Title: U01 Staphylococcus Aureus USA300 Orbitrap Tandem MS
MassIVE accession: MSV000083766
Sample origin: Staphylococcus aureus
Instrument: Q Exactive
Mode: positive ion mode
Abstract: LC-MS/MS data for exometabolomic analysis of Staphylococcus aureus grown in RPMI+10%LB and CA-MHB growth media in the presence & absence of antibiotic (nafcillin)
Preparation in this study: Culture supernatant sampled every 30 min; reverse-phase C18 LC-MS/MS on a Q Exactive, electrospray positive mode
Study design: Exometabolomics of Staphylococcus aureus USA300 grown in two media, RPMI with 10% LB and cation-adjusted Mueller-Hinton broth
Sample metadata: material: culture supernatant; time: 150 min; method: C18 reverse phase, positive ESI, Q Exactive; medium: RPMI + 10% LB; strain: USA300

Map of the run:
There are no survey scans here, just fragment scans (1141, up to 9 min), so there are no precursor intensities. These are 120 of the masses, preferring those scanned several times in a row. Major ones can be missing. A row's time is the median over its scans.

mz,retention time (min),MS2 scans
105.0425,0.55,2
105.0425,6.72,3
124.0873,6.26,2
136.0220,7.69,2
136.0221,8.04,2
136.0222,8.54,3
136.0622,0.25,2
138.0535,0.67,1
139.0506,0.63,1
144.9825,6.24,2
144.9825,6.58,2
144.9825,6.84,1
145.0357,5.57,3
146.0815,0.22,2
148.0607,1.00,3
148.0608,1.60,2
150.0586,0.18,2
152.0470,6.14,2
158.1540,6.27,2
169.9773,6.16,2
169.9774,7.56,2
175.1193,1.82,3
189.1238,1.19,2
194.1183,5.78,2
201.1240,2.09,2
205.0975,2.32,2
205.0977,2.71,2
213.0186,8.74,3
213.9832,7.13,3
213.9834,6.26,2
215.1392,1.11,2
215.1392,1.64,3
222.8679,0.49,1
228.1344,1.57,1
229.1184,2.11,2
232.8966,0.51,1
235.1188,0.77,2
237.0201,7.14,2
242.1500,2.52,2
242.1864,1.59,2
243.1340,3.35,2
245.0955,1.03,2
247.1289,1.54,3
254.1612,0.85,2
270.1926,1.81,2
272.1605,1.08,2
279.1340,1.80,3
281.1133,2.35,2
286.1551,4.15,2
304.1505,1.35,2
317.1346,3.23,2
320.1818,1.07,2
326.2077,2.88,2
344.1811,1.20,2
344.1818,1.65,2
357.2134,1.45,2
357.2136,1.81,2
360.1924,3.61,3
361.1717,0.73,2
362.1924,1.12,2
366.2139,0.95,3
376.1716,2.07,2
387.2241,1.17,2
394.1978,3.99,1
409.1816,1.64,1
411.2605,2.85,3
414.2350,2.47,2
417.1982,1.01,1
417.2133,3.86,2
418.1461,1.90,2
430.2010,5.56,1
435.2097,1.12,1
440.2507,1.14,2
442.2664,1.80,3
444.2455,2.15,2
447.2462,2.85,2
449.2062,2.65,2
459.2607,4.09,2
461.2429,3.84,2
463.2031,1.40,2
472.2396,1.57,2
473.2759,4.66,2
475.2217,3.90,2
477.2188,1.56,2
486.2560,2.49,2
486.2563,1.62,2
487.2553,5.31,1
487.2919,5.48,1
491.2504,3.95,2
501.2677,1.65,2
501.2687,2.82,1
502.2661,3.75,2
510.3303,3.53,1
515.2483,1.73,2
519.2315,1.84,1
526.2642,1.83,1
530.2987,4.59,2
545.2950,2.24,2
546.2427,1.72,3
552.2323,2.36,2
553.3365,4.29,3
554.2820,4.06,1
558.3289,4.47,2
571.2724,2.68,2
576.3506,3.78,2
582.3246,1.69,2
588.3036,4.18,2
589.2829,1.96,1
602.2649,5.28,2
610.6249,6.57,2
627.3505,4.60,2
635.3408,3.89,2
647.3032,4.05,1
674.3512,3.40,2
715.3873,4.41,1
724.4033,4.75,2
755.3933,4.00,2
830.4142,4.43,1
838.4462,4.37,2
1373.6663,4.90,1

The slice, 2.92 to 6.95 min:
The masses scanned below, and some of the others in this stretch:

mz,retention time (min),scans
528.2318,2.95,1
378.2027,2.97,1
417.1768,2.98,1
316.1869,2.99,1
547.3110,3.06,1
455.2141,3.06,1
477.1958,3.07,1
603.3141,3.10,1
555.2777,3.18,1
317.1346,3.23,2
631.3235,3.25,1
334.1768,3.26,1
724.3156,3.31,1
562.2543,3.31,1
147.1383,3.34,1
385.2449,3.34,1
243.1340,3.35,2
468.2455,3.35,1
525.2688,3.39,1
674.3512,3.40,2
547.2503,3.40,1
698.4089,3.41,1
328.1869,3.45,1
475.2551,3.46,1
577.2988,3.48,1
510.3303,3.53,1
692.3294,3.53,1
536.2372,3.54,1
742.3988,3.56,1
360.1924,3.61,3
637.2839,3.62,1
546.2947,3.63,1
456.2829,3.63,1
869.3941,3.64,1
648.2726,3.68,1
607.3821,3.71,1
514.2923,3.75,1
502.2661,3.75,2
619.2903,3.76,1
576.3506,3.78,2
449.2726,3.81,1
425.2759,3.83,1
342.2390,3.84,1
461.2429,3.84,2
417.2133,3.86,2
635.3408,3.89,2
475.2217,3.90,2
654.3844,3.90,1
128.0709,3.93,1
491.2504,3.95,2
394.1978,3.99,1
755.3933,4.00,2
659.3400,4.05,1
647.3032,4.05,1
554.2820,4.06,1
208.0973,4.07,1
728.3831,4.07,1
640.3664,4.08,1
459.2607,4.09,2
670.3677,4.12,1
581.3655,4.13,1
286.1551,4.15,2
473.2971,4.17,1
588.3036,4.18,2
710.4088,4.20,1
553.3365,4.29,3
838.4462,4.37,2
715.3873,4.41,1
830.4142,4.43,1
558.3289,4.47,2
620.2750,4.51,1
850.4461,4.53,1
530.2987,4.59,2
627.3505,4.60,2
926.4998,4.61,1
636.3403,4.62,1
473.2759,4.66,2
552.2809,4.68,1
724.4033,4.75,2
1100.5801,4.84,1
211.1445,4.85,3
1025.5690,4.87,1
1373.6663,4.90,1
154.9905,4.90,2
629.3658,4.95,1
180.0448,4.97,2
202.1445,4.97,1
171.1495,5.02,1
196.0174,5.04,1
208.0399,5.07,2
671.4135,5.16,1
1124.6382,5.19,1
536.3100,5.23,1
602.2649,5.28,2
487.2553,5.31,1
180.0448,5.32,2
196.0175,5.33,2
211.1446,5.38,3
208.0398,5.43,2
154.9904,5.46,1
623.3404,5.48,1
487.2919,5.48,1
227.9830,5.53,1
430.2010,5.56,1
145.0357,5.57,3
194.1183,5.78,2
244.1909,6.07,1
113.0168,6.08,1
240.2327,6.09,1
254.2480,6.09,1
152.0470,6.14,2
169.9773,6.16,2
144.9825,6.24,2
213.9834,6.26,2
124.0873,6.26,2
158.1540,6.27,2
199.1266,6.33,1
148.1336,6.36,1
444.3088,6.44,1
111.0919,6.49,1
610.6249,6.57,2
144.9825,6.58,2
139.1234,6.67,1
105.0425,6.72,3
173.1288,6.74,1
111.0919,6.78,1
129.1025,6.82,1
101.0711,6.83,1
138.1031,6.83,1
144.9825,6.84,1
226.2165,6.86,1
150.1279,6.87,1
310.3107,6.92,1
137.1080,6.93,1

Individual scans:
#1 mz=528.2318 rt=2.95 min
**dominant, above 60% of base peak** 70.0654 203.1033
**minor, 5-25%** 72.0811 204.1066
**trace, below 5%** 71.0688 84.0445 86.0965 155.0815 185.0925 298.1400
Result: Best ion formula, uncertain: C22H34N5O10+. (p = 0.83).
Peak formulas, by exact mass: 70.0654 C4H8N+ | 72.0811 C4H10N+ | 203.1033 C8H15N2O4+

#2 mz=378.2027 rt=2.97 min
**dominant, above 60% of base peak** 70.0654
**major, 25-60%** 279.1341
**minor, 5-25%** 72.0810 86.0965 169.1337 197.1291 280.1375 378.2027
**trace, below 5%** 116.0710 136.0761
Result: Tentatively Val-Pro-Tyr, CC(C)C(N)C(=O)N1CCCC1C(=O)NC(Cc1ccc(O)cc1)C(=O)O or a related isomer (C19H27N3O5, [M+H]+). (p = 0.67).
Peak formulas, by exact mass: 70.0654 C4H8N+ | 72.0810 C4H10N+ | 86.0965 C5H12N+ | 116.0710 C5H10NO2+ | 136.0761 C8H10NO+ | 169.1337 C9H17N2O+ | 197.1291 C10H17N2O2+ loss of C9H11NO3 | 279.1341 C14H19N2O4+ loss of C5H9NO | 378.2027 precursor

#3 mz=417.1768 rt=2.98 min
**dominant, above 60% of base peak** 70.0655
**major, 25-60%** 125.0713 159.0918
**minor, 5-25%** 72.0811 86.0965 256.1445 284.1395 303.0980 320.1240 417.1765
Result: [M+H]+ of C20H24N4O6; probably O=C(O)CC(NC(=O)C(Cc1c[nH]c2ccccc12)NC(=O)C1CCCN1)C(=O)O or a near isomer. (p = 0.71). Likely class: Peptidomimetics.
Peak formulas, by exact mass: 70.0655 C4H8N+ | 72.0811 C4H10N+ | 86.0965 C5H12N+ | 125.0713 C6H9N2O+ | 159.0918 C10H11N2+ | 256.1445 C15H18N3O+ loss of C5H7NO5 | 284.1395 C16H18N3O2+ loss of C4H7NO4 | 303.0980 C15H15N2O5+ loss of C5H10N2O | 320.1240 C15H18N3O5+ loss of C5H7NO | 417.1765 precursor

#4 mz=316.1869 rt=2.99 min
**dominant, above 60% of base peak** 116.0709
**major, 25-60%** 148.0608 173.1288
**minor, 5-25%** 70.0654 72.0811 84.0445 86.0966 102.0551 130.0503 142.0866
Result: Composition C14H26N3O5+; not identified further. (p = 1.00).
Peak formulas, by exact mass: 70.0654 C4H8N+ | 72.0811 C4H10N+ | 84.0445 C4H6NO+ | 86.0966 C5H12N+ | 102.0551 C4H8NO2+ | 116.0709 C5H10NO2+ | 130.0503 C5H8NO3+ loss of C9H18N2O2 | 142.0866 C7H12NO2+ loss of C7H14N2O3 | 148.0608 C5H10NO4+ loss of C9H16N2O | 173.1288 C8H17N2O2+ loss of C6H9NO3

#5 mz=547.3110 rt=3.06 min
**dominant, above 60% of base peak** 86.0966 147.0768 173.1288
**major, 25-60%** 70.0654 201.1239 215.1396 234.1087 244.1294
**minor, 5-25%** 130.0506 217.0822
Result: Likely formula C23H42N6O9 ([M+H]+, ion C23H43N6O9+). (p = 0.96).
Peak formulas, by exact mass: 70.0654 C4H8N+ | 86.0966 C5H12N+ | 130.0506 C5H8NO3+ | 147.0768 C5H11N2O3+ | 173.1288 C8H17N2O2+ | 201.1239 C9H17N2O3+ | 215.1396 C10H19N2O3+ | 217.0822 C8H13N2O5+ | 234.1087 C8H16N3O5+ | 244.1294 C10H18N3O4+

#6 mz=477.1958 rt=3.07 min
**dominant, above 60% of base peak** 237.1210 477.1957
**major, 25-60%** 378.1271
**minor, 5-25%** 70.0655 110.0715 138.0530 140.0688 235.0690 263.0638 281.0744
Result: Likely formula C20H30N4O8 ([M+Na]+, ion C20H30N4NaO8+). (p = 0.91).
Peak formulas, by exact mass: 70.0655 C4H8N+ | 110.0715 C5H8N3+ | 138.0530 C5H9NNaO2+ | 140.0688 C5H11NNaO2+ | 235.0690 C9H12N2NaO4+ | 237.1210 C10H18N2NaO3+ | 263.0638 C10H12N2NaO5+ | 281.0744 C10H14N2NaO6+ loss of C10H16N2O2 | 378.1271 C15H21N3NaO7+ loss of C5H9NO | 477.1957 precursor
Ranked candidates for C20H30N4O8 [M+Na]+: CC(C)C(NC(=O)C1CCCN1C(=O)C(CCC(=O)O)NC(=O)C1CCC(=O)N1)C(=O)O (in silico), p=0.21 | none of these, p=0.79

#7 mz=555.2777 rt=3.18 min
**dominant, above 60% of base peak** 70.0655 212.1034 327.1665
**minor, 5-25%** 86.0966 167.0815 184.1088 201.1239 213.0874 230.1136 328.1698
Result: Likely formula C24H38N6O9 ([M+H]+, ion C24H39N6O9+). (p = 1.00). Likely class: Polypeptides.
Peak formulas, by exact mass: 70.0655 C4H8N+ | 86.0966 C5H12N+ | 167.0815 C8H11N2O2+ | 184.1088 C8H14N3O2+ | 201.1239 C9H17N2O3+ | 212.1034 C9H14N3O3+ | 213.0874 C9H13N2O4+ | 230.1136 C9H16N3O4+
Ranked candidates for C24H38N6O9 [M+H]+: CCC(C)C(NC(=O)C(N)CC(=O)O)C(=O)N1CCCC1C(=O)NC(CC(N)=O)C(=O)N1CCCC1C(=O)O (in silico), p=0.19 | none of these, p=0.81

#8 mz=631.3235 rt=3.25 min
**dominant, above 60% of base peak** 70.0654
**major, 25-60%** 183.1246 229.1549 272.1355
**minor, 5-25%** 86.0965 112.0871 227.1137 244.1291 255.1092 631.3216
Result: Likely formula C26H46N8O8S ([M+H]+, ion C26H47N8O8S+). (p = 0.92).
Peak formulas, by exact mass: 70.0654 C4H8N+ | 86.0965 C5H12N+ | 112.0871 C5H10N3+ | 183.1246 C8H15N4O+ | 229.1549 C11H21N2O3+ | 244.1291 C10H18N3O4+ | 255.1092 C10H15N4O4+ | 631.3216 precursor
Ranked candidates for C26H46N8O8S [M+H]+: CSCCC(NC(=O)C(CC(=O)O)NC(=O)C(N)CCCNC(=N)N)C(=O)N1CCCC1C(=O)NC(CC(C)C)C(=O)O (in silico), p=0.11 | none of these, p=0.89

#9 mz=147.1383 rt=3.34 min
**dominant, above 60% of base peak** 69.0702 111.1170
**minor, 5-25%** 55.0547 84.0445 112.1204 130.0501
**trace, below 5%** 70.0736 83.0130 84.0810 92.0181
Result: Likely formula C8H18O2 ([M+H]+, ion C8H19O2+). (p = 0.99).
Peak formulas, by exact mass: 55.0547 C4H7+ | 69.0702 C5H9+ | 111.1170 C8H15+ loss of 2 H2O

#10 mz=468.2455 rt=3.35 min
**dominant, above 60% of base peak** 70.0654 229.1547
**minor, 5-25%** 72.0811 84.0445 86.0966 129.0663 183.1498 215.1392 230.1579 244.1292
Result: Likely formula C21H33N5O7 ([M+H]+, ion C21H34N5O7+). (p = 0.94).
Peak formulas, by exact mass: 70.0654 C4H8N+ | 72.0811 C4H10N+ | 84.0445 C4H6NO+ | 86.0966 C5H12N+ | 129.0663 C5H9N2O2+ | 183.1498 C10H19N2O+ | 215.1392 C10H19N2O3+ | 229.1547 C11H21N2O3+ | 244.1292 C10H18N3O4+
Ranked candidates for C21H33N5O7 [M+H]+: CC(C)CC(NC(=O)C1CCCN1C(=O)C(CCC(N)=O)NC(=O)C1CCC(=O)N1)C(=O)O, p=0.20 | CCC(C)C(NC(=O)C1CCCN1C(=O)C(CCC(N)=O)NC(=O)C1CCC(=O)N1)C(=O)O (in silico), p=0.06 | none of these, p=0.74

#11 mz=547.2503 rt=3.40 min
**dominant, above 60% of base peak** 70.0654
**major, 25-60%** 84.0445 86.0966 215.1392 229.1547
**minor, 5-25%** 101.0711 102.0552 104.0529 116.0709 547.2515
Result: Likely formula C23H36N6O8 ([M+Na]+, ion C23H36N6NaO8+). (p = 0.83). Likely class: Polypeptides. Another ion of the same compound would help confirm this.
Peak formulas, by exact mass: 70.0654 C4H8N+ | 84.0445 C4H6NO+ | 86.0966 C5H12N+ | 101.0711 C4H9N2O+ | 102.0552 C4H8NO2+ | 116.0709 C5H10NO2+ | 215.1392 C10H19N2O3+ | 229.1547 C11H21N2O3+ | 547.2515 precursor

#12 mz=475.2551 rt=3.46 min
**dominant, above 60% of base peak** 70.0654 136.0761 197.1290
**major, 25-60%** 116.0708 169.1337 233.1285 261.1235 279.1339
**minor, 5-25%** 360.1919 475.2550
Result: Likely formula C24H34N4O6 ([M+H]+, ion C24H35N4O6+). (p = 1.00).
Peak formulas, by exact mass: 70.0654 C4H8N+ | 116.0708 C5H10NO2+ | 136.0761 C8H10NO+ | 169.1337 C9H17N2O+ | 197.1290 C10H17N2O2+ | 233.1285 C13H17N2O2+ | 261.1235 C14H17N2O3+ | 279.1339 C14H19N2O4+ loss of C10H16N2O2 | 360.1919 C19H26N3O4+ loss of C5H9NO2 | 475.2550 precursor
Ranked candidates for C24H34N4O6 [M+H]+: CC(C)C(N)C(=O)N1CCCC1C(=O)NC(Cc1ccc(O)cc1)C(=O)N1CCCC1C(=O)O (in silico), p=0.22 | none of these, p=0.78

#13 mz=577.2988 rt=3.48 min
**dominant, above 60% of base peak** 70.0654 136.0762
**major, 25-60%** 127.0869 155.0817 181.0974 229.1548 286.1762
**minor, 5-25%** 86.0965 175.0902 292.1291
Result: Likely formula C27H40N6O8 ([M+H]+, ion C27H41N6O8+). (p = 0.96). Likely class: Polypeptides.
Peak formulas, by exact mass: 70.0654 C4H8N+ | 86.0965 C5H12N+ | 127.0869 C6H11N2O+ | 136.0762 C8H10NO+ | 155.0817 C7H11N2O2+ | 181.0974 C9H13N2O2+ | 229.1548 C11H21N2O3+ | 286.1762 C13H24N3O4+ | 292.1291 C14H18N3O4+

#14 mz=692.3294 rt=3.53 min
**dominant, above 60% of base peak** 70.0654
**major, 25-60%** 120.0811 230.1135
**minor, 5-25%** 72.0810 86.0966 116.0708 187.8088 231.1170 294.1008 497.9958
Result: Best ion formula, uncertain: C36H46N5O9+. (p = 0.75).
Peak formulas, by exact mass: 70.0654 C4H8N+ | 72.0810 C4H10N+ | 86.0966 C5H12N+ | 116.0708 C5H10NO2+ | 120.0811 C8H10N+ | 230.1135 C9H16N3O4+

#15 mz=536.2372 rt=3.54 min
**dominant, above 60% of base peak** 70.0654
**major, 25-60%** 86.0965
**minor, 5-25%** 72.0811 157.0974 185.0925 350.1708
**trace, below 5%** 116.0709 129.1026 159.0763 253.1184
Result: Ranked ion formulas (unconfirmed): C27H35N3NaO7+, score 0.12. Low-mass fragments fit 157.0974 C7H13N2O2+, 86.0965 C5H12N+, 72.0811 C4H10N+, 70.0654 C4H8N+. Commonly read as 86.0965 (leucine or isoleucine immonium), 70.0654 (proline immonium), though other structures fit.

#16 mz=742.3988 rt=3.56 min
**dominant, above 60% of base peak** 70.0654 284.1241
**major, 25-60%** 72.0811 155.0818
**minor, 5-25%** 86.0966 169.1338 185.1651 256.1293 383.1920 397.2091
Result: Likely formula C33H55N7O12 ([M+H]+, ion C33H56N7O12+). (p = 0.97).
Peak formulas, by exact mass: 70.0654 C4H8N+ | 72.0811 C4H10N+ | 86.0966 C5H12N+ | 155.0818 C7H11N2O2+ | 169.1338 C9H17N2O+ | 185.1651 C10H21N2O+ | 256.1293 C11H18N3O4+ | 284.1241 C12H18N3O5+
Ranked candidates for C33H55N7O12 [M+H]+: CCC(C)C(NC(=O)C(CCC(=O)O)NC(=O)CNC(=O)C1CCCN1C(=O)C(N)C(C)C)C(=O)NC(C(=O)NC(CCC(=O)O)C(=O)O)C(C)C, p=0.43 | CC(C)CC(NC(=O)C(CCC(=O)O)NC(=O)CNC(=O)C1CCCN1C(=O)C(N)C(C)C)C(=O)NC(C(=O)NC(CCC(=O)O)C(=O)O)C(C)C (in silico), p=0.03 | none of these, p=0.54

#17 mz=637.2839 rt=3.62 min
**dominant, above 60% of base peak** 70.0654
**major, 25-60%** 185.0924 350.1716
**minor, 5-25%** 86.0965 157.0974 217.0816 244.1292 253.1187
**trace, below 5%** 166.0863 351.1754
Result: Likely formula C28H40N6O11 ([M+H]+, ion C28H41N6O11+). (p = 0.97). Likely class: Polypeptides.
Peak formulas, by exact mass: 70.0654 C4H8N+ | 86.0965 C5H12N+ | 157.0974 C7H13N2O2+ | 166.0863 C9H12NO2+ | 185.0924 C8H13N2O3+ | 217.0816 C8H13N2O5+ | 244.1292 C10H18N3O4+ | 253.1187 C12H17N2O4+ | 350.1716 C17H24N3O5+
Ranked candidates for C28H40N6O11 [M+H]+: CC(NC(=O)C(CC(=O)O)NC(=O)C(N)C(C)O)C(=O)N1CCCC1C(=O)NC(CO)C(=O)NC(Cc1ccccc1)C(=O)O (in silico), p=0.15 | none of these, p=0.85

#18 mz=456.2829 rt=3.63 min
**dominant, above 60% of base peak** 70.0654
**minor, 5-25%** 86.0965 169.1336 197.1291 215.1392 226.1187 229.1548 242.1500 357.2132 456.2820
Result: Likely formula C21H37N5O6 ([M+H]+, ion C21H38N5O6+). (p = 0.98).
Peak formulas, by exact mass: 70.0654 C4H8N+ | 86.0965 C5H12N+ | 169.1336 C9H17N2O+ | 197.1291 C10H17N2O2+ | 215.1392 C10H19N2O3+ | 226.1187 C10H16N3O3+ | 229.1548 C11H21N2O3+ | 242.1500 C11H20N3O3+ | 357.2132 C16H29N4O5+ loss of C5H9NO | 456.2820 precursor

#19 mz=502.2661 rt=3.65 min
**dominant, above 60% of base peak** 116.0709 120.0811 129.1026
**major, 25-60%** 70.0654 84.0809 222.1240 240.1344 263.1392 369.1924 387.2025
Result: Likely formula C25H35N5O6 ([M+H]+, ion C25H36N5O6+). (p = 0.95).
Peak formulas, by exact mass: 70.0654 C4H8N+ | 84.0809 C5H10N+ | 116.0709 C5H10NO2+ | 120.0811 C8H10N+ | 129.1026 C6H13N2O+ | 222.1240 C11H16N3O2+ | 240.1344 C11H18N3O3+ | 263.1392 C14H19N2O3+ | 369.1924 C20H25N4O3+ loss of C5H11NO3 | 387.2025 C20H27N4O4+ loss of C5H9NO2
Ranked candidates for C25H35N5O6 [M+H]+: NCCCCC(NC(=O)C1CCC(=O)N1)C(=O)NC(Cc1ccccc1)C(=O)N1CCCC1C(=O)O (in silico), p=0.20 | none of these, p=0.80

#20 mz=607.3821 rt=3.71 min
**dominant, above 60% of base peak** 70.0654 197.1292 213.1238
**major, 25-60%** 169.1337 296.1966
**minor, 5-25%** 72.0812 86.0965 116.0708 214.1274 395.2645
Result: Tentatively CC(C)C(NC(=O)C1CCCN1)C(=O)NC(C(=O)NC(C(=O)N1CCCC1C(=O)N1CCCC1C(=O)O)C(C)C)C(C)C or a related isomer (C30H50N6O7, [M+H]+). (p = 0.61).
Peak formulas, by exact mass: 70.0654 C4H8N+ | 72.0812 C4H10N+ | 86.0965 C5H12N+ | 116.0708 C5H10NO2+ | 169.1337 C9H17N2O+ | 197.1292 C10H17N2O2+ | 213.1238 C10H17N2O3+ | 296.1966 C15H26N3O3+ | 395.2645 C20H35N4O4+

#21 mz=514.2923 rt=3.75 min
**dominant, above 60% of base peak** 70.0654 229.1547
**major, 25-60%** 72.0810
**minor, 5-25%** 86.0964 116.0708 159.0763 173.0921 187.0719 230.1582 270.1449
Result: Ranked ion formulas (unconfirmed): C28H40N3O6+, score 0.11. Low-mass fragments fit 173.0921 C7H13N2O3+, 159.0763 C6H11N2O3+, 116.0708 C5H10NO2+, 86.0964 C5H12N+, 72.0810 C4H10N+, 70.0654 C4H8N+. Commonly read as 70.0654 (proline immonium), though other structures fit.

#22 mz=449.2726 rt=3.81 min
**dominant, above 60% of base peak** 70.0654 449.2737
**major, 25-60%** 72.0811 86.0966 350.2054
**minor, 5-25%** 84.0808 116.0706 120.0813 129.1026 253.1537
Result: Likely formula C21H38N4O5 ([M+Na]+, ion C21H38N4NaO5+). (p = 0.91).
Peak formulas, by exact mass: 70.0654 C4H8N+ | 72.0811 C4H10N+ | 84.0808 C5H10N+ | 86.0966 C5H12N+ | 116.0706 C5H10NO2+ | 120.0813 C8H10N+ | 129.1026 C6H13N2O+ | 253.1537 C11H22N2NaO3+ loss of C10H16N2O2 | 350.2054 C16H29N3NaO4+ loss of C5H9NO | 449.2737 precursor

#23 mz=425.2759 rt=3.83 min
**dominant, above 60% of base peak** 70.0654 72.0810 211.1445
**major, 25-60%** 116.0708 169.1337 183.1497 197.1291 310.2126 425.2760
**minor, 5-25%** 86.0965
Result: Likely formula C21H36N4O5 ([M+H]+, ion C21H37N4O5+). (p = 1.00).
Peak formulas, by exact mass: 70.0654 C4H8N+ | 72.0810 C4H10N+ | 86.0965 C5H12N+ | 116.0708 C5H10NO2+ | 169.1337 C9H17N2O+ | 183.1497 C10H19N2O+ | 197.1291 C10H17N2O2+ | 211.1445 C11H19N2O2+ | 310.2126 C16H28N3O3+ loss of C5H9NO2 | 425.2760 precursor
Ranked candidates for C21H36N4O5 [M+H]+: CC(C)CC(N)C(=O)N1CCCC1C(=O)NC(C(=O)N1CCCC1C(=O)O)C(C)C (in silico), p=0.11 | CCC(C)C(N)C(=O)N1CCCC1C(=O)NC(C(=O)N1CCCC1C(=O)O)C(C)C (in silico), p=0.03 | none of these, p=0.86

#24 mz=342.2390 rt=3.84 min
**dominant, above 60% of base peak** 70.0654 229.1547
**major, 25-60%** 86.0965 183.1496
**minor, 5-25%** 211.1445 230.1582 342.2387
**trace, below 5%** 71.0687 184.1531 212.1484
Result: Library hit: diprotin A; C17H31N3O4; [M+H]+; CCC(C)C(N)C(=O)N1CCCC1C(=O)NC(C(=O)O)C(C)CC. Isomers are not excluded.
Peak formulas, by exact mass: 70.0654 C4H8N+ | 86.0965 C5H12N+ | 183.1496 C10H19N2O+ loss of C7H13NO3 | 211.1445 C11H19N2O2+ loss of C6H13NO2 | 229.1547 C11H21N2O3+ loss of C6H11NO | 342.2387 precursor

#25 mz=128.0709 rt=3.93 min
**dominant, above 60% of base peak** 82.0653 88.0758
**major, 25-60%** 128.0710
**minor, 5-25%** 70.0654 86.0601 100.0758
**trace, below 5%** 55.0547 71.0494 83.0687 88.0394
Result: Likely formula C6H9NO2 ([M+H]+, ion C6H10NO2+). (p = 0.81).
Peak formulas, by exact mass: 55.0547 C4H7+ loss of C2H3NO2 | 70.0654 C4H8N+ loss of C2H2O2 | 82.0653 C5H8N+ loss of CH2O2 | 86.0601 C4H8NO+ loss of C2H2O | 100.0758 C5H10NO+ loss of CO | 128.0710 precursor
Ranked candidates for C6H9NO2 [M+H]+: 2,3,4,5-tetrahydropyridine-2-carboxylic acid, O=C(O)C1CCCC=N1, p=0.10 | 4-methyl-2,3-dihydro-1H-pyrrole-2-carboxylic acid, CC1=CNC(C(=O)O)C1, p=0.06 | none of these, p=0.84

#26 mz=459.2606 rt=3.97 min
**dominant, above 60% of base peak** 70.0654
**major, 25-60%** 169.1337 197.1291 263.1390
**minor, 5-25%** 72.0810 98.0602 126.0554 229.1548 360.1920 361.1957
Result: Likely formula C24H34N4O5 ([M+H]+, ion C24H35N4O5+). (p = 0.98).
Peak formulas, by exact mass: 70.0654 C4H8N+ | 72.0810 C4H10N+ | 98.0602 C5H8NO+ | 126.0554 C6H8NO2+ | 169.1337 C9H17N2O+ | 197.1291 C10H17N2O2+ | 229.1548 C11H21N2O3+ | 263.1390 C14H19N2O3+ loss of C10H16N2O2 | 360.1920 C19H26N3O4+ loss of C5H9NO
Ranked candidates for C24H34N4O5 [M+H]+: CC(C)C(N)C(=O)N1CCCC1C(=O)N1CCCC1C(=O)NC(Cc1ccccc1)C(=O)O (in silico), p=0.22 | none of these, p=0.78

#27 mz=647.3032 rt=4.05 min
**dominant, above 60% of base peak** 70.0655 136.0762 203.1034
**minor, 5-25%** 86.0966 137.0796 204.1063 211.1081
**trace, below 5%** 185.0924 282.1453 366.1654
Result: Composition C30H43N6O10+; not identified further. (p = 0.99).
Peak formulas, by exact mass: 70.0655 C4H8N+ | 86.0966 C5H12N+ | 136.0762 C8H10NO+ | 211.1081 C10H15N2O3+

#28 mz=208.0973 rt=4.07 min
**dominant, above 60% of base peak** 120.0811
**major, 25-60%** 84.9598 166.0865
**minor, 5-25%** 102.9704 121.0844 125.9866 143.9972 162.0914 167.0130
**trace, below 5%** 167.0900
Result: [M+H]+ of C11H13NO3: N-acetylphenylalanine, CC(=O)NC(Cc1ccccc1)C(=O)O. (p = 0.93).
Peak formulas, by exact mass: 120.0811 C8H10N+ phenylalanine immonium | 162.0914 C10H12NO+ loss of CH2O2 | 166.0865 C9H12NO2+ loss of C2H2O
Ranked candidates for C11H13NO3 [M+H]+: N-acetylphenylalanine, CC(=O)NC(Cc1ccccc1)C(=O)O, p=0.93 | none of these, p=0.07

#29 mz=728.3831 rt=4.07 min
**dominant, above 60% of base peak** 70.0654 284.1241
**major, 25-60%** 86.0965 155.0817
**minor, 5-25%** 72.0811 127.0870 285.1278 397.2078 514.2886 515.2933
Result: Likely formula C32H53N7O12 ([M+H]+, ion C32H54N7O12+). (p = 0.96).
Peak formulas, by exact mass: 70.0654 C4H8N+ | 72.0811 C4H10N+ | 86.0965 C5H12N+ | 127.0870 C6H11N2O+ | 155.0817 C7H11N2O2+ | 284.1241 C12H18N3O5+

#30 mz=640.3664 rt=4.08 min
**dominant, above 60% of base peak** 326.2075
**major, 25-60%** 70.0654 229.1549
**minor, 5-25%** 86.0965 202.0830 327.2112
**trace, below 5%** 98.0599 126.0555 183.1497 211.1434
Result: Composition C29H50N7O9+; not identified further. (p = 0.99).
Peak formulas, by exact mass: 70.0654 C4H8N+ | 86.0965 C5H12N+ | 229.1549 C11H21N2O3+ | 326.2075 C16H28N3O4+

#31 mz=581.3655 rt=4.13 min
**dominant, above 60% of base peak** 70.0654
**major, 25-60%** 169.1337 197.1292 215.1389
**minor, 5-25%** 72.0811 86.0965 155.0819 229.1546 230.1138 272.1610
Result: Tentatively CC(C)CC(NC(=O)C(NC(=O)C1CCCN1)C(C)C)C(=O)NCC(=O)N1CCCC1C(=O)NC(C(=O)O)C(C)C or a related isomer (C28H48N6O7, [M+H]+). (p = 0.51).
Peak formulas, by exact mass: 70.0654 C4H8N+ | 72.0811 C4H10N+ | 86.0965 C5H12N+ | 155.0819 C7H11N2O2+ | 169.1337 C9H17N2O+ | 197.1292 C10H17N2O2+ | 215.1389 C10H19N2O3+ | 229.1546 C11H21N2O3+ | 230.1138 C9H16N3O4+ | 272.1610 C12H22N3O4+
Ranked candidates for C28H48N6O7 [M+H]+: CC(C)CC(NC(=O)C(NC(=O)C1CCCN1)C(C)C)C(=O)NCC(=O)N1CCCC1C(=O)NC(C(=O)O)C(C)C, p=0.42 | none of these, p=0.58

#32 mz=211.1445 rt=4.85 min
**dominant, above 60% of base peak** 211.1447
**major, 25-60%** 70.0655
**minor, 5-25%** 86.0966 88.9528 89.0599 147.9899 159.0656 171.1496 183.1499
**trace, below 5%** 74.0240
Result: Tentatively Cyclo(proline-leucine), CC(C)CC1NC(=O)C2CCCN2C1=O or a related isomer (C11H18N2O2, [M+H]+). (p = 0.60).
Peak formulas, by exact mass: 70.0655 C4H8N+ loss of C7H11NO2 | 74.0240 C2H4NO2+ loss of C9H15N | 86.0966 C5H12N+ loss of C6H7NO2 | 183.1499 C10H19N2O+ loss of CO | 211.1447 precursor
Ranked candidates for C11H18N2O2 [M+H]+: Cyclo(proline-leucine), CC(C)CC1NC(=O)C2CCCN2C1=O, p=0.39 | none of these, p=0.61

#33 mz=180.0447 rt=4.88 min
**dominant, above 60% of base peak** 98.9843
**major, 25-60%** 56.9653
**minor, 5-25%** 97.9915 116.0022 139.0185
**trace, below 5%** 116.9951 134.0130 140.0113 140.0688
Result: Reads as calcium adduct ion (CaC6H10N3O+). (p = 0.73)

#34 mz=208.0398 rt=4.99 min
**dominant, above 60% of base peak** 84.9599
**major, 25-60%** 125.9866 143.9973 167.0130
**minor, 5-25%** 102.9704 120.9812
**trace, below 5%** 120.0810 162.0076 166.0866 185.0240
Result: Reads as calcium adduct ion (CaC7H10N3O2+). (p = 0.60)

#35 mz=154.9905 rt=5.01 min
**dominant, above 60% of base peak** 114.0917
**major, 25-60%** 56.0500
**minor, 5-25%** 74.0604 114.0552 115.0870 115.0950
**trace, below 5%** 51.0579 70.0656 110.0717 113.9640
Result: Not annotated.

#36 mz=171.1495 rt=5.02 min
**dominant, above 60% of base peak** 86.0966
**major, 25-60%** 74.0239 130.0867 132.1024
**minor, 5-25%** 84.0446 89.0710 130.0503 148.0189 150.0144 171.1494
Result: Composition C9H19N2O+; not identified further. Possibly formed in the source. Some main peaks are unassigned, so the spectrum may be mixed.

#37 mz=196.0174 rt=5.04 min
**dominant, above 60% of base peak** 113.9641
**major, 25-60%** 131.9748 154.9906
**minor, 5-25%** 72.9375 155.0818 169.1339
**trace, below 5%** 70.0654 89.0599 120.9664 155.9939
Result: Likely inorganic or metal-containing ion. (p = 0.80)

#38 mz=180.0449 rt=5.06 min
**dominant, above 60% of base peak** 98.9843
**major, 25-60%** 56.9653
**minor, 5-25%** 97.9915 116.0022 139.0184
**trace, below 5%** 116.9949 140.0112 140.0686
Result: Reads as calcium adduct ion (CaC6H10N3O+). (p = 0.73)

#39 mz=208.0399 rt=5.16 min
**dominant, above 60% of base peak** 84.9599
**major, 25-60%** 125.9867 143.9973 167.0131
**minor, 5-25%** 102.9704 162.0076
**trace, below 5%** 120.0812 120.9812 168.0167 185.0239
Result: Reads as calcium adduct ion (CaC7H10N3O2+). (p = 0.60)

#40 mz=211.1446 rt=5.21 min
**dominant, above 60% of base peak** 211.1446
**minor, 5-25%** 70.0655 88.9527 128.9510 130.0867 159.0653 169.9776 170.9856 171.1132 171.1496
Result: Best ion formula, uncertain: C11H19N2O2+.

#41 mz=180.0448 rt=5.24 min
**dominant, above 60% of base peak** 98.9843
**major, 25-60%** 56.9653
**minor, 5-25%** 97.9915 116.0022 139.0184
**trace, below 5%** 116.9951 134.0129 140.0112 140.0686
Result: Reads as calcium adduct ion (CaC6H10N3O+). (p = 0.73)

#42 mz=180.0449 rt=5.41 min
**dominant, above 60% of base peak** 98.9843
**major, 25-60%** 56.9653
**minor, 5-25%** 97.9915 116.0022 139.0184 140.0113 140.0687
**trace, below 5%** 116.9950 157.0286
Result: Reads as calcium adduct ion (CaC6H10N3O+). (p = 0.73)

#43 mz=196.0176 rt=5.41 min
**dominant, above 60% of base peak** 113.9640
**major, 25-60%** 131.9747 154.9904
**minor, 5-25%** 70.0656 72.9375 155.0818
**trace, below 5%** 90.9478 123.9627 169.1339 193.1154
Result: Likely inorganic or metal-containing ion. (p = 0.80)

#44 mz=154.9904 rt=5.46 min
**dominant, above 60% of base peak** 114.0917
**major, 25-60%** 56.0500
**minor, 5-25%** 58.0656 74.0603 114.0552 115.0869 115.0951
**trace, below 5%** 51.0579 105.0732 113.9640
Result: Unassigned.

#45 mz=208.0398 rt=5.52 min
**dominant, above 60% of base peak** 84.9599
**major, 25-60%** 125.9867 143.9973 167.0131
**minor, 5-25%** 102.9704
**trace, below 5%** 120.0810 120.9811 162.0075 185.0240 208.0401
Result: Reads as calcium adduct ion (CaC7H10N3O2+). (p = 0.60)

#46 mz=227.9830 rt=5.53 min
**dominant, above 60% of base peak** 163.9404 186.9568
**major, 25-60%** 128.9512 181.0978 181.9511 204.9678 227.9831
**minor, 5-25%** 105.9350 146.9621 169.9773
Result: Likely inorganic or metal-containing ion. (p = 0.80)

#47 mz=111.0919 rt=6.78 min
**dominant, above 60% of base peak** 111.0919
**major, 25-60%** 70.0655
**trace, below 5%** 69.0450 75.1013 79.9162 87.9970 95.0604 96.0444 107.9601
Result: Composition C6H11N2+; not identified further. (p = 0.98).
Peak formulas, by exact mass: 69.0450 C3H5N2+ loss of C3H6 | 70.0655 C4H8N+ loss of C2H3N | 95.0604 C5H7N2+ loss of CH4 | 111.0919 precursor

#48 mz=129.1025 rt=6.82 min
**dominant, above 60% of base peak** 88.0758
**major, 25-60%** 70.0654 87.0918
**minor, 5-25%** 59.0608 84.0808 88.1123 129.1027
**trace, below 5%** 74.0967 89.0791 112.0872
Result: Composition C6H13N2O+; not identified further. (p = 1.00).
Peak formulas, by exact mass: 59.0608 C2H7N2+ loss of C4H6O | 70.0654 C4H8N+ loss of C2H5NO | 84.0808 C5H10N+ loss of CH3NO | 87.0918 C4H11N2+ loss of C2H2O | 88.0758 C4H10NO+ loss of C2H3N | 129.1027 precursor

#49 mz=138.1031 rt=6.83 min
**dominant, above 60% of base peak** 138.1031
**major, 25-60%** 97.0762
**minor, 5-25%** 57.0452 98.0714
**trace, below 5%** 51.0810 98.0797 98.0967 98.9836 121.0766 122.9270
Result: Composition C7H12N3+; not identified further. (p = 0.99).
Peak formulas, by exact mass: 57.0452 C2H5N2+ loss of C5H7N | 97.0762 C5H9N2+ loss of C2H3N | 98.0714 C4H8N3+ loss of C3H4 | 98.0967 C6H12N+ loss of CN2 | 121.0766 C7H9N2+ loss of NH3 | 138.1031 precursor

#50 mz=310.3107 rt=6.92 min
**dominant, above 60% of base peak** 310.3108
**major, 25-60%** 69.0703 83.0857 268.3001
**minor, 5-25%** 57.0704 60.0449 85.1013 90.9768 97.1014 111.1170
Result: Composition C20H40NO+; not identified further. (p = 1.00).
Peak formulas, by exact mass: 57.0704 C4H9+ | 60.0449 C2H6NO+ | 69.0703 C5H9+ | 83.0857 C6H11+ | 85.1013 C6H13+ | 97.1014 C7H13+ | 111.1170 C8H15+ loss of C12H25NO | 268.3001 C18H38N+ loss of C2H2O | 310.3108 precursor

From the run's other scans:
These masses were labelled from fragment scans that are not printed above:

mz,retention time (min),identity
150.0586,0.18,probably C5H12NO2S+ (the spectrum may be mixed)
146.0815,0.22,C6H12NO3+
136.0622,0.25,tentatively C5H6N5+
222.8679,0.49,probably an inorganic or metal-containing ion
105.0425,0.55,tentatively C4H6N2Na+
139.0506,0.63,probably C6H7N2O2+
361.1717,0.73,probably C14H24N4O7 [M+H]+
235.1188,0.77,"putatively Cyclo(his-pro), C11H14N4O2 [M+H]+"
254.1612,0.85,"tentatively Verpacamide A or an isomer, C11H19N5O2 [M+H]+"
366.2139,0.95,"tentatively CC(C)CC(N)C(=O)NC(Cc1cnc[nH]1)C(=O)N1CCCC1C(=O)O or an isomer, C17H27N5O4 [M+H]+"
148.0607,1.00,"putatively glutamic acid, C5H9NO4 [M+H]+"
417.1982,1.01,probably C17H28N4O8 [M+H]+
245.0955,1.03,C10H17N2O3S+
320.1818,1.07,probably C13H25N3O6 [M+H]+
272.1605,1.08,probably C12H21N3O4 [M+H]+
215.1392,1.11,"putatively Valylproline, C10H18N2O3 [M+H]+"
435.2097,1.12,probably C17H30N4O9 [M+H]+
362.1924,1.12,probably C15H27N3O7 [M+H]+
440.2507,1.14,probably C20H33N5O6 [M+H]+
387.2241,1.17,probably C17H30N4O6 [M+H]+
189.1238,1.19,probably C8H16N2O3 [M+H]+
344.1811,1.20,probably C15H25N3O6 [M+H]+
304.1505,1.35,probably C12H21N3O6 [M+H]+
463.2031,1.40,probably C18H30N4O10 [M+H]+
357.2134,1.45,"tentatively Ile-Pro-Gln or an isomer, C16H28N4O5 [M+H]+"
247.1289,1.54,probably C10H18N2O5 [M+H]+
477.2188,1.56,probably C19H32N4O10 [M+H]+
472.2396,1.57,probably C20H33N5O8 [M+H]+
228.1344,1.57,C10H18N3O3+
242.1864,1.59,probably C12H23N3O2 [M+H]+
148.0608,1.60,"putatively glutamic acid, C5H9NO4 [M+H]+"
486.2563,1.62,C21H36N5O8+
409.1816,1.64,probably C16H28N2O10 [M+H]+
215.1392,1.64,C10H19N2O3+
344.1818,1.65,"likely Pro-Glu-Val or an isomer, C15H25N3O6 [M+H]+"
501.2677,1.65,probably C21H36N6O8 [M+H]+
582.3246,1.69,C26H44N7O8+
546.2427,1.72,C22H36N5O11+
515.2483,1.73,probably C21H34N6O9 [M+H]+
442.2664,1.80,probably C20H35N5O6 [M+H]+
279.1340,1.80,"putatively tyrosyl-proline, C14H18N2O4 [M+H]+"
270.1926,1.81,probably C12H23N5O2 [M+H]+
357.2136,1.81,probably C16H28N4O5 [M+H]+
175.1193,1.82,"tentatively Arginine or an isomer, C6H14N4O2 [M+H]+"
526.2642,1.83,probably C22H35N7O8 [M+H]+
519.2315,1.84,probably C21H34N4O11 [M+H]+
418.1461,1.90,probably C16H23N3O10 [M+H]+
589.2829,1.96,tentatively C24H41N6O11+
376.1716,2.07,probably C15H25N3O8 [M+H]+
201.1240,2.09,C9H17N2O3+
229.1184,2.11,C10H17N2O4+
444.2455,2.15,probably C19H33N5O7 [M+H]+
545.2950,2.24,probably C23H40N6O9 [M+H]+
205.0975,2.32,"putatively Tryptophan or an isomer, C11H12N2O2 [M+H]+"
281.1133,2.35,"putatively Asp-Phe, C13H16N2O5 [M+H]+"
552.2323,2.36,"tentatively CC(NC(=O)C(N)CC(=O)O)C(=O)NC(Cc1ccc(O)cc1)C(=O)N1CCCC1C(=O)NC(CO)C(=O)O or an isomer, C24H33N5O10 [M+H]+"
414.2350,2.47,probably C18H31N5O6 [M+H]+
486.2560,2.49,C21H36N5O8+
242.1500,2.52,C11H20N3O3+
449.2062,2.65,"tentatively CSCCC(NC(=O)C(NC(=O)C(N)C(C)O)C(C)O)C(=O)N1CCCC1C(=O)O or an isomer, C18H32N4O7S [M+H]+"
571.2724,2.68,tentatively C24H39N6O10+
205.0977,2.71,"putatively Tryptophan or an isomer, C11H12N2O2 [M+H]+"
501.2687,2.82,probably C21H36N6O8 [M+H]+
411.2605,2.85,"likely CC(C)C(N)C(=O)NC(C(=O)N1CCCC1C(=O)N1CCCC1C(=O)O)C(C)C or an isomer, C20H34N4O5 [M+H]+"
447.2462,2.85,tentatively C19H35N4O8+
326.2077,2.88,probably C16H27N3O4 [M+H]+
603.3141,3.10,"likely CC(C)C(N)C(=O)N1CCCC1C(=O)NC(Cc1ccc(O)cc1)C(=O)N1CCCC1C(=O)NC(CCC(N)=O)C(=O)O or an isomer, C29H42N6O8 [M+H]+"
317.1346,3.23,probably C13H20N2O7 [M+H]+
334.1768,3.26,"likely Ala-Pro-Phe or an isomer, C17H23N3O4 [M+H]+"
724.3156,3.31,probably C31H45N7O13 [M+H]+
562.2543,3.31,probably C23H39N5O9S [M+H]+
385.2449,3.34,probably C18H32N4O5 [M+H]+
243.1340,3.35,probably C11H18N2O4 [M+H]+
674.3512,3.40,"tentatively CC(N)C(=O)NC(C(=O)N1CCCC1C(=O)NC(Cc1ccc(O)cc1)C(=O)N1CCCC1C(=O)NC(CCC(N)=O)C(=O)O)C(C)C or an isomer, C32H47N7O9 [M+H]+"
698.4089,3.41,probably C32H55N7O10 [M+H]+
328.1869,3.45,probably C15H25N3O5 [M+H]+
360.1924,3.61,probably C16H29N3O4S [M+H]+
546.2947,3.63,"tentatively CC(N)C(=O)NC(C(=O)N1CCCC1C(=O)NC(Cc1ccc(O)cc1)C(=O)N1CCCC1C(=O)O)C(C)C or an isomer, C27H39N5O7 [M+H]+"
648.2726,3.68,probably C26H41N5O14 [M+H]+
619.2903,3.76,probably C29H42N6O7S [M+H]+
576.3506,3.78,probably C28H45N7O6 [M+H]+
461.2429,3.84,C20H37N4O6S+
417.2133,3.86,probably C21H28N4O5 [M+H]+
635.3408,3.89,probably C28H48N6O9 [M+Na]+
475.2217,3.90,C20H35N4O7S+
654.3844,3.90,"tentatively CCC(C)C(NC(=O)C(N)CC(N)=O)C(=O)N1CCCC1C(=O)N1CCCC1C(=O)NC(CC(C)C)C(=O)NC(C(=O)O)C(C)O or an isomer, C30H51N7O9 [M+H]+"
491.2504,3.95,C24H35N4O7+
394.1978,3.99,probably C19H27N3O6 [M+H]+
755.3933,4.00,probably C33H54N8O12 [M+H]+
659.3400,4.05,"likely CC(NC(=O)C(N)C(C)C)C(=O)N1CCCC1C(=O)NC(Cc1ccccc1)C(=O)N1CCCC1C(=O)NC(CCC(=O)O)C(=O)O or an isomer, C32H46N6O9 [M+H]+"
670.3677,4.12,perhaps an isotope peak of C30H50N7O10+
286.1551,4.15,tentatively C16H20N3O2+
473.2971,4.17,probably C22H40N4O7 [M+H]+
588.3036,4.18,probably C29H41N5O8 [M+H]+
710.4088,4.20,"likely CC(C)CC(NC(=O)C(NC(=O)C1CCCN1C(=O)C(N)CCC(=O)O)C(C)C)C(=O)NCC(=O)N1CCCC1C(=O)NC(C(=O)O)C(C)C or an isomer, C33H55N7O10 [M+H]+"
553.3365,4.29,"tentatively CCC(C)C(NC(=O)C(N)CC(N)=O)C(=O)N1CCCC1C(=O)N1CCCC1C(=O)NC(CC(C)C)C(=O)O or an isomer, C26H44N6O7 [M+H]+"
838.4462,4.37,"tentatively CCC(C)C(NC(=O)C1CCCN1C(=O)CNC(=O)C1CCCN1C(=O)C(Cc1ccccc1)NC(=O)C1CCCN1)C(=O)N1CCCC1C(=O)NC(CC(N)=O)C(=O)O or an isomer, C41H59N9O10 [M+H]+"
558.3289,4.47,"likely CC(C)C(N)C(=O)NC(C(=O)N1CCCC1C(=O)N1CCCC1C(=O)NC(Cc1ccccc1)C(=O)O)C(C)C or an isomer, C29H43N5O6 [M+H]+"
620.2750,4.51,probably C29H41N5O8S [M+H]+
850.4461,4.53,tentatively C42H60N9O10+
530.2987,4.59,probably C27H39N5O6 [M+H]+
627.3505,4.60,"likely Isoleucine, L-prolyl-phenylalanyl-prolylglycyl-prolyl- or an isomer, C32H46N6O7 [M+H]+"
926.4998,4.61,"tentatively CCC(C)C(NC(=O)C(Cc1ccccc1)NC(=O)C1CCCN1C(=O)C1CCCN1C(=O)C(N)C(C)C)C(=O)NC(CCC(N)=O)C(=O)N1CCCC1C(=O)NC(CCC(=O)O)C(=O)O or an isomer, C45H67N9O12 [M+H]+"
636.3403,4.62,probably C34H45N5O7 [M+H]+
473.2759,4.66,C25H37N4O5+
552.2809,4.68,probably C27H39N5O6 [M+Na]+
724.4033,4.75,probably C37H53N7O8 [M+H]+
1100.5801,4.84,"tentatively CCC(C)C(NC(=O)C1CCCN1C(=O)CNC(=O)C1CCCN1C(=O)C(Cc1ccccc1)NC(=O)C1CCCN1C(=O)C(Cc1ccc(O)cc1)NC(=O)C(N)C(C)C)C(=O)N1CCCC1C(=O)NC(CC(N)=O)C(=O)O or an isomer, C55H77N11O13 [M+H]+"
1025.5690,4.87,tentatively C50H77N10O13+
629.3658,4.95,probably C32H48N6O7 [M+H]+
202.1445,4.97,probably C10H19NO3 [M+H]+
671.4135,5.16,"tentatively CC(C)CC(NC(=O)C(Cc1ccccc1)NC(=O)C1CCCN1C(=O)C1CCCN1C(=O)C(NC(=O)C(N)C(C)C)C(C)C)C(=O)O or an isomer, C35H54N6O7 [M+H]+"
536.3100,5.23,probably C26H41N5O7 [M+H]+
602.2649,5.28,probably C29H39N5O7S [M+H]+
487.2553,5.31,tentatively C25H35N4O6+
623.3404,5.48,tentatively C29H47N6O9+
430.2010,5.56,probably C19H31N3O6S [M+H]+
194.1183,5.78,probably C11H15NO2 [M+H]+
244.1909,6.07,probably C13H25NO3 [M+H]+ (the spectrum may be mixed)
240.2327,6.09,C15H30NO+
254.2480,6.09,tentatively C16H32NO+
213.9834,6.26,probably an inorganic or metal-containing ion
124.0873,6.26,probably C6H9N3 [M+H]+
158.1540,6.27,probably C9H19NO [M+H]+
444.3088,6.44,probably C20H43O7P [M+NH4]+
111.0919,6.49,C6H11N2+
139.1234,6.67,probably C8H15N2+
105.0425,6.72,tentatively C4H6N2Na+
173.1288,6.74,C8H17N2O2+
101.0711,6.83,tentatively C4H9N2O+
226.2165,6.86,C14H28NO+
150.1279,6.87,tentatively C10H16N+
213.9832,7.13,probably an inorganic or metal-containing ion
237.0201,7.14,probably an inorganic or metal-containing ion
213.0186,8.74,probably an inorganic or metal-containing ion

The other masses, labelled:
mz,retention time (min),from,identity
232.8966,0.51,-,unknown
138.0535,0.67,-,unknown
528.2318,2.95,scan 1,tentatively C22H34N5O10+
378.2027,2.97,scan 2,"tentatively Val-Pro-Tyr or an isomer, C19H27N3O5 [M+H]+"
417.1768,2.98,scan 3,"likely O=C(O)CC(NC(=O)C(Cc1c[nH]c2ccccc12)NC(=O)C1CCCN1)C(=O)O or an isomer, C20H24N4O6 [M+H]+"
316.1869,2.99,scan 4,C14H26N3O5+
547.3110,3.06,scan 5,probably C23H42N6O9 [M+H]+
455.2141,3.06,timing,probably [M+H]+ of the molecule that gives 477.1958 (C20H30N4O8)
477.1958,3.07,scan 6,probably C20H30N4O8 [M+Na]+
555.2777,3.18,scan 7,probably C24H38N6O9 [M+H]+
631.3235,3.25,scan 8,probably C26H46N8O8S [M+H]+
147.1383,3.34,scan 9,probably C8H18O2 [M+H]+
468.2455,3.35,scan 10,probably C21H33N5O7 [M+H]+
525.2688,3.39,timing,probably [M+H]+ of the molecule that gives 547.2503 (C23H36N6O8)
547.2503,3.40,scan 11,probably C23H36N6O8 [M+Na]+
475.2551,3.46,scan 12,probably C24H34N4O6 [M+H]+
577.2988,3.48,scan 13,probably C27H40N6O8 [M+H]+
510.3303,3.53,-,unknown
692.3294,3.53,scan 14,tentatively C36H46N5O9+
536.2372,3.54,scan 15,unknown
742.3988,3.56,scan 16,probably C33H55N7O12 [M+H]+
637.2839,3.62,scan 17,probably C28H40N6O11 [M+H]+
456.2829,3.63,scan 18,probably C21H37N5O6 [M+H]+
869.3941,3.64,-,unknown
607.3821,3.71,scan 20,"tentatively CC(C)C(NC(=O)C1CCCN1)C(=O)NC(C(=O)NC(C(=O)N1CCCC1C(=O)N1CCCC1C(=O)O)C(C)C)C(C)C or an isomer, C30H50N6O7 [M+H]+"
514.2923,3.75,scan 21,unknown
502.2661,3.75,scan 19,probably C25H35N5O6 [M+H]+
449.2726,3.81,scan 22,probably C21H38N4O5 [M+Na]+
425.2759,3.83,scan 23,probably C21H36N4O5 [M+H]+
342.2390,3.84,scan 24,"putatively diprotin A or an isomer, C17H31N3O4 [M+H]+"
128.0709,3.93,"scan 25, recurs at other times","probably C6H9NO2 [M+H]+ (perhaps background, or a peak's tail)"
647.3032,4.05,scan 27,C30H43N6O10+
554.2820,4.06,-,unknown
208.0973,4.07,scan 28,"N-acetylphenylalanine, C11H13NO3 [M+H]+"
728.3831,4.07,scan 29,probably C32H53N7O12 [M+H]+
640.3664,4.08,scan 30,C29H50N7O9+
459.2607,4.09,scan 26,probably C24H34N4O5 [M+H]+
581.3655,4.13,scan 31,"tentatively CC(C)CC(NC(=O)C(NC(=O)C1CCCN1)C(C)C)C(=O)NCC(=O)N1CCCC1C(=O)NC(C(=O)O)C(C)C or an isomer, C28H48N6O7 [M+H]+"
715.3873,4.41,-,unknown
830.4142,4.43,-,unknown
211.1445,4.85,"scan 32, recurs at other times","tentatively Cyclo(proline-leucine) or an isomer, C11H18N2O2 [M+H]+ (perhaps background, or a peak's tail)"
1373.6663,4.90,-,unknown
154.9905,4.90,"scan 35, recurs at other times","unknown (perhaps background, or a peak's tail)"
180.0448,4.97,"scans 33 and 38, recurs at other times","probably a calcium adduct ion (perhaps background, or a peak's tail)"
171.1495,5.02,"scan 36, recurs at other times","probably C9H19N2O+ (the spectrum may be mixed) (perhaps background, or a peak's tail)"
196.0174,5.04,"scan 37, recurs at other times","probably an inorganic or metal-containing ion (perhaps background, or a peak's tail)"
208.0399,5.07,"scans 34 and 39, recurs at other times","probably a calcium adduct ion (perhaps background, or a peak's tail)"
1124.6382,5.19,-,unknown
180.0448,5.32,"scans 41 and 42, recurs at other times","probably a calcium adduct ion (perhaps background, or a peak's tail)"
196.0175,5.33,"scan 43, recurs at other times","probably an inorganic or metal-containing ion (perhaps background, or a peak's tail)"
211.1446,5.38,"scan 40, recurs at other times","tentatively C11H19N2O2+ (perhaps background, or a peak's tail)"
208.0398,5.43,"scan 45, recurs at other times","probably a calcium adduct ion (perhaps background, or a peak's tail)"
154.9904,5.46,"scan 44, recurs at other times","unknown (perhaps background, or a peak's tail)"
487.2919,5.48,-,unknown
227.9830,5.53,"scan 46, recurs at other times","probably an inorganic or metal-containing ion (perhaps background, or a peak's tail)"
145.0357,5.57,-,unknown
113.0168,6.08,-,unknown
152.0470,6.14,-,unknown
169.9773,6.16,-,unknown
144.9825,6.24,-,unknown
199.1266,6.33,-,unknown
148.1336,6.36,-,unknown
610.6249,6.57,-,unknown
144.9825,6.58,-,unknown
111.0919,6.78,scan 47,C6H11N2+
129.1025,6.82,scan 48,C6H13N2O+
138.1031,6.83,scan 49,C7H12N3+
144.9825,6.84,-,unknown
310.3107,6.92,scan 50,C20H40NO+
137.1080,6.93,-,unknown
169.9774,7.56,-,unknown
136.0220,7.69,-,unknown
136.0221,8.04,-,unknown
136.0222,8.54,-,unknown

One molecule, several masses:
- At 3.07 min, 2 masses probably come from one molecule, C20H30N4O8: 477.1958 [M+Na]+ and 455.2141 [M+H]+.
- At 3.40 min, 2 masses probably come from one molecule, C23H36N6O8: 547.2503 [M+Na]+ and 525.2688 [M+H]+.